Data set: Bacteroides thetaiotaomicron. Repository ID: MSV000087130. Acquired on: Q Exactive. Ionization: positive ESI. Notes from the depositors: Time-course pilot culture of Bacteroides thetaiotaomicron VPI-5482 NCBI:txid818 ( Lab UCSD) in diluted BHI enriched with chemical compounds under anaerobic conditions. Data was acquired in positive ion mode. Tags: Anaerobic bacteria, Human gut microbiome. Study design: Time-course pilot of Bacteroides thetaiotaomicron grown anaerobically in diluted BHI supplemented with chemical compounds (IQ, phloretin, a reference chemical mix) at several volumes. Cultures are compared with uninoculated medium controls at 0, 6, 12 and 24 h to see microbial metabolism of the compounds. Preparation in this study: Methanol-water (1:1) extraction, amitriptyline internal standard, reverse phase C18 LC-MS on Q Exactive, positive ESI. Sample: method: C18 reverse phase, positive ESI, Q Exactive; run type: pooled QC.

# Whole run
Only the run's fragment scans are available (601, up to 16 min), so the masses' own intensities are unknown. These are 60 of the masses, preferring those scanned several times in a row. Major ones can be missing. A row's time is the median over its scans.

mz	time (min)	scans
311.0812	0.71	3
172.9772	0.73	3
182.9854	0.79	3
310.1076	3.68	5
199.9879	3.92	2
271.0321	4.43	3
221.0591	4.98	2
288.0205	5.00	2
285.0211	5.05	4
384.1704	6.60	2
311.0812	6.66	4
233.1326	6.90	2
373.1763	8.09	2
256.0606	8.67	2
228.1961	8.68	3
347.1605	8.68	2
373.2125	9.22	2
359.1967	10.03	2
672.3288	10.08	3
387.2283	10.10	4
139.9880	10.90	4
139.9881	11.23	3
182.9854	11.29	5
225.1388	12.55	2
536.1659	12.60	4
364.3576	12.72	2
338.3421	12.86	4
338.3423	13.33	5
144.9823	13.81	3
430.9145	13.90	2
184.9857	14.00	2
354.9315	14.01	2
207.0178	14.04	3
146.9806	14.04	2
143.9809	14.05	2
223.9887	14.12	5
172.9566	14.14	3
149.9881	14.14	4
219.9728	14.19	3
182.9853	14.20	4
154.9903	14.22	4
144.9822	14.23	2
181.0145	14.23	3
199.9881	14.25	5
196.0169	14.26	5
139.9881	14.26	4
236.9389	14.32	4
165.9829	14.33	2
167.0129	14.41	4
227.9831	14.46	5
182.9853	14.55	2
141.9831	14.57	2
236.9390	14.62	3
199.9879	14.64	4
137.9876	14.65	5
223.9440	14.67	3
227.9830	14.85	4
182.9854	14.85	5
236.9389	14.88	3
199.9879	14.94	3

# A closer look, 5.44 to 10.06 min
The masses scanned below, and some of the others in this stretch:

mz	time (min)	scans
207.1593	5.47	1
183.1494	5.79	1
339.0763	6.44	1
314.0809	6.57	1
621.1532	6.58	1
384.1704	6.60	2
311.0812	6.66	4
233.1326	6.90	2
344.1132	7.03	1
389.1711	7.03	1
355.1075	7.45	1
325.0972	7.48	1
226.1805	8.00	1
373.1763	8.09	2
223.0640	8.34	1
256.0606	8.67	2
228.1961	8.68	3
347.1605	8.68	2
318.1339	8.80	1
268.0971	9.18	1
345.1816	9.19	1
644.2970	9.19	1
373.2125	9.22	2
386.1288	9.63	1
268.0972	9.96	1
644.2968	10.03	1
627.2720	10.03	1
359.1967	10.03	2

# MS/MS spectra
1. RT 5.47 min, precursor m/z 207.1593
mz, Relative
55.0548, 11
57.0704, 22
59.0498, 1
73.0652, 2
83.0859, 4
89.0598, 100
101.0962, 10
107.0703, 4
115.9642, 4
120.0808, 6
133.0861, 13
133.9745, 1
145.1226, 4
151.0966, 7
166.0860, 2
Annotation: C10H22O4, seen as [M+H]+; assigned to Triethylene glycol monobutyl ether, CCCCOCCOCCOCCO. Likely class: Organooxygen compounds.
Ranked candidates for C10H22O4 [M+H]+:
  Triethylene glycol monobutyl ether, CCCCOCCOCCOCCO 91%
  something else 9%
Fragment ions:
  55.0548: C4H7+
  57.0704: C4H9+ from *CCCC
  83.0859: C6H11+
  89.0598: C4H9O2+ from *CCOCCO
  101.0962: C6H13O+ from *CCOCCCC
  133.0861: C6H13O3+ from *CCOCCOCCO
  151.0966: C6H15O4+ from *OCCOCCOCCO

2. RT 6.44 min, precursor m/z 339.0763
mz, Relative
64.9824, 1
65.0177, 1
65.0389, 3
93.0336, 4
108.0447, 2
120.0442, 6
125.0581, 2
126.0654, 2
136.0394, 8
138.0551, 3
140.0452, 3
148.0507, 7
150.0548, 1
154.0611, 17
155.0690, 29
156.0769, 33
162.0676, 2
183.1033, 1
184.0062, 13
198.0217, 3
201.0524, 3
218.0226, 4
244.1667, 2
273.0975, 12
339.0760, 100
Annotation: C13H15N4O5S+; most likely C13H14N4O5S as [M+H]+. No structure assigned. Likely class: Benzene and substituted derivatives.
Ranked candidates for C13H14N4O5S [M+H]+:
  COc1cc(NS(=O)(=O)c2ccc(NC=O)cc2)nc(OC)n1 49%
  COc1cc(OC)nc(NS(=O)(=O)c2ccc(NC=O)cc2)n1 (in silico) 6%
  something else 45%
Fragment ions:
  65.0389: C5H5+
  93.0336: C6H5O+
  108.0447: C6H6NO+
  120.0442: C7H6NO+
  126.0654: C5H8N3O+
  136.0394: C7H6NO2+
  138.0551: C7H8NO2+
  140.0452: C5H6N3O2+
  148.0507: C7H6N3O+
  154.0611: C6H8N3O2+
  155.0690: C6H9N3O2+•
  156.0769: C6H10N3O2+
  184.0062: C7H6NO3S+
  198.0217: C8H8NO3S+
  218.0226: C6H8N3O4S+
  273.0975: C13H13N4O3+
  339.0760: C13H15N4O5S+ (precursor)

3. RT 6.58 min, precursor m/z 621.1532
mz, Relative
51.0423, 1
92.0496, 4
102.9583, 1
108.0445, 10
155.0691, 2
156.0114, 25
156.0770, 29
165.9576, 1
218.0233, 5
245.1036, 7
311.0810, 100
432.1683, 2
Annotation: The ion is C24H29N8O8S2+. Likely class: Benzene and substituted derivatives.
Fragment ions:
  108.0445: C6H6NO+
  156.0114: C6H6NO2S+
  156.0770: C6H10N3O2+

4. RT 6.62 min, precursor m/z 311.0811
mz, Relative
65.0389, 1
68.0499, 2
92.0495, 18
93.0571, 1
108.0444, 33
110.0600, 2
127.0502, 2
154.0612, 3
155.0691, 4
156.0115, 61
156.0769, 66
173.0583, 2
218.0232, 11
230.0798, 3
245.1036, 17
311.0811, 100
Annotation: Sulfadimethoxine, C12H14N4O4S, [M+H]+, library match (level 2). SMILES COc1cc(NS(=O)(=O)c2ccc(N)cc2)nc(OC)n1 Could also be Sulfadoxine (COc1ncnc(NS(=O)(=O)c2ccc(N)cc2)c1OC).
Fragment ions:
  65.0389: C5H5+
  92.0495: C6H6N+
  108.0444: C6H6NO+
  110.0600: C6H8NO+
  127.0502: C5H7N2O2+
  154.0612: C6H8N3O2+
  156.0115: C6H6NO2S+
  156.0769: C6H10N3O2+
  218.0232: C6H8N3O4S+
  245.1036: C12H13N4O2+
  311.0811: C12H15N4O4S+ (precursor)

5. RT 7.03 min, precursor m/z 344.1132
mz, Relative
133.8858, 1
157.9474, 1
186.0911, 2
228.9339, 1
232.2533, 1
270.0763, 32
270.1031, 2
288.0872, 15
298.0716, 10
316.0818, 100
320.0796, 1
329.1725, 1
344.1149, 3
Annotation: Ion formula probably C18H18NO6+.
Fragment ions:
  270.0763: C15H12NO4+
  288.0872: C15H14NO5+
  298.0716: C16H12NO5+
  316.0818: C16H14NO6+
  344.1149: C18H18NO6+ (precursor)

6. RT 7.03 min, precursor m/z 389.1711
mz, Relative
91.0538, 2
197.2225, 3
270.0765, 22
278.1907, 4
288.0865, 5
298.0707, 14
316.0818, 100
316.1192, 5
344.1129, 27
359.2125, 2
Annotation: Ion formula probably C20H25N2O6+.
Fragment ions:
  270.0765: C15H12NO4+
  288.0865: C15H14NO5+
  316.0818: C16H14NO6+
  316.1192: C17H18NO5+
  344.1129: C18H18NO6+

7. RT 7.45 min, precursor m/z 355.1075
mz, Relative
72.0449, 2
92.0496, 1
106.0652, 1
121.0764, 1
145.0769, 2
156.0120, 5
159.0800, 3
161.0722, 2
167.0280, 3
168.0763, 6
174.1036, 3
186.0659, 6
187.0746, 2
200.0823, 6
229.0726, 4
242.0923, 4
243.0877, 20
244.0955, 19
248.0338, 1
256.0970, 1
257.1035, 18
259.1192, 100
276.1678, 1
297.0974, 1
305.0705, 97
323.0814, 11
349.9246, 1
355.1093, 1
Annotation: C14H19N4O5S+; most likely C14H18N4O5S as [M+H]+. No structure assigned.
Fragment ions:
  156.0120: C6H6NO2S+
  168.0763: C7H10N3O2+
  186.0659: C10H8N3O+
  200.0823: C11H10N3O+
  243.0877: C12H11N4O2+
  244.0955: C12H12N4O2+•
  257.1035: C13H13N4O2+
  259.1192: C13H15N4O2+
  305.0705: C13H13N4O3S+
  323.0814: C13H15N4O4S+
  355.1093: C14H19N4O5S+ (precursor)

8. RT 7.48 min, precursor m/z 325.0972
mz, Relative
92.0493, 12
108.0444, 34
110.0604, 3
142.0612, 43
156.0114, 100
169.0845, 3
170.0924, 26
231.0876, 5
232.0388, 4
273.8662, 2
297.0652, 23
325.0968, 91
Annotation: C13H17N4O4S+; most likely C13H16N4O4S as [M+H]+. No structure assigned. Likely class: Benzene and substituted derivatives.
Ranked candidates for C13H16N4O4S [M+H]+:
  CCOc1nc(NS(=O)(=O)c2ccc(N)cc2)cc(OC)n1 (in silico) 9%
  CCOc1cc(NS(=O)(=O)c2ccc(N)cc2)nc(OC)n1 (in silico) 5%
  CCOc1cc(OC)nc(NS(=O)(=O)c2ccc(N)cc2)n1 (in silico) 3%
  something else 83%
Fragment ions:
  92.0493: C6H6N+
  108.0444: C6H6NO+
  142.0612: C5H8N3O2+
  156.0114: C6H6NO2S+
  170.0924: C7H12N3O2+
  231.0876: C11H11N4O2+
  232.0388: C7H10N3O4S+
  297.0652: C11H13N4O4S+
  325.0968: C13H17N4O4S+ (precursor)

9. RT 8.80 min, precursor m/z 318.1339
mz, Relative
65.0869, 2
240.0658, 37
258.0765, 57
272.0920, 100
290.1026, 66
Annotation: C17H20NO5+; most likely C17H19NO5 as [M+H]+. No structure assigned.
Fragment ions:
  240.0658: C14H10NO3+
  258.0765: C14H12NO4+
  272.0920: C15H14NO4+
  290.1026: C15H16NO5+

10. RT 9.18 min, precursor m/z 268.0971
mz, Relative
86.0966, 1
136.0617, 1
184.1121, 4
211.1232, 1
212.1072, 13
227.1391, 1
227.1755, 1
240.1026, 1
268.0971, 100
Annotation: The ion is C16H14NO3+. Likely class: Coumarins and derivatives.
Fragment ions:
  184.1121: C13H14N+
  212.1072: C14H14NO+
  240.1026: C15H14NO2+
  268.0971: C16H14NO3+ (precursor)

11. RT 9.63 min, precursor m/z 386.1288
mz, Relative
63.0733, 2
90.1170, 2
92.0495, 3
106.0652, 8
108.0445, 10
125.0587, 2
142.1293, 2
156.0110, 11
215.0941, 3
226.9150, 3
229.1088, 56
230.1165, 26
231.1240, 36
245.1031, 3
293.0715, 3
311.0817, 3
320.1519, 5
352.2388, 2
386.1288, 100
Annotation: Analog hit: Sulfapyrazole | Cc1cc(NS(=O)(=O)c2ccc(N)cc2)n(-c2ccccc2)n1 | [M+H]+ | delta +57.0215 | +C2H3NO. That gives C18H19N5O3S ([M+H]+). The scaffold is a hypothesis.
Fragment ions:
  92.0495: C6H6N+
  106.0652: C7H8N+
  108.0445: C6H6NO+
  156.0110: C6H6NO2S+
  229.1088: C12H13N4O+
  230.1165: C12H14N4O+•
  231.1240: C12H15N4O+
  386.1288: C18H20N5O3S+ (precursor)

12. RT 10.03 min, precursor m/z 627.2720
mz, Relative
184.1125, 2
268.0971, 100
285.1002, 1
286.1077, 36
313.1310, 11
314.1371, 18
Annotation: The ion is C36H39N2O8+. Likely class: Coumarins and derivatives.
Fragment ions:
  268.0971: C16H14NO3+
  286.1077: C16H16NO4+
  313.1310: C18H19NO4+•
  314.1371: C15H22O7+•

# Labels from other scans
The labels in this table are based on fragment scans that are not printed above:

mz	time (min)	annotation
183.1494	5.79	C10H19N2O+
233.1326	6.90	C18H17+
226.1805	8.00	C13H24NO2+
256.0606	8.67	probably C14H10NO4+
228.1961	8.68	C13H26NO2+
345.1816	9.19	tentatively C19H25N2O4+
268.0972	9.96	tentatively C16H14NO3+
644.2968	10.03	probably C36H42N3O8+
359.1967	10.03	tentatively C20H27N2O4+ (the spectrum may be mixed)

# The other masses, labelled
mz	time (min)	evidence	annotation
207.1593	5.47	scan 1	Triethylene glycol monobutyl ether, C10H22O4 [M+H]+, usually a lab contaminant
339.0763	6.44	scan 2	probably C13H14N4O5S [M+H]+
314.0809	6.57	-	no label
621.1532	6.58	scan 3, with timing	probably [2M+H]+ of the molecule that gives 311.0812 (putatively Sulfadimethoxine or an isomer), often an added standard
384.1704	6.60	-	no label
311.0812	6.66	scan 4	putatively Sulfadimethoxine or an isomer, C12H14N4O4S [M+H]+, often an added standard
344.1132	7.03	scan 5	tentatively C18H18NO6+
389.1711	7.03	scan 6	tentatively C20H25N2O6+
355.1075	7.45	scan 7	probably C14H18N4O5S [M+H]+
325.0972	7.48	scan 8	probably C13H16N4O4S [M+H]+
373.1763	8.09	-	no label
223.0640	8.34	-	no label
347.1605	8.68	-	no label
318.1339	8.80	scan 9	probably C17H19NO5 [M+H]+
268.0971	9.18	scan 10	C16H14NO3+
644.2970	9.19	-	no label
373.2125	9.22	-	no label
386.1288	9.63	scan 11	probably C18H19N5O3S [M+H]+
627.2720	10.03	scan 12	C36H39N2O8+

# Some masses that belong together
- At 6.66 min, 2 masses probably come from one molecule, putatively Sulfadimethoxine or an isomer (C12H14N4O4S), often an added standard: 311.0812 [M+H]+ and 621.1532 [2M+H]+.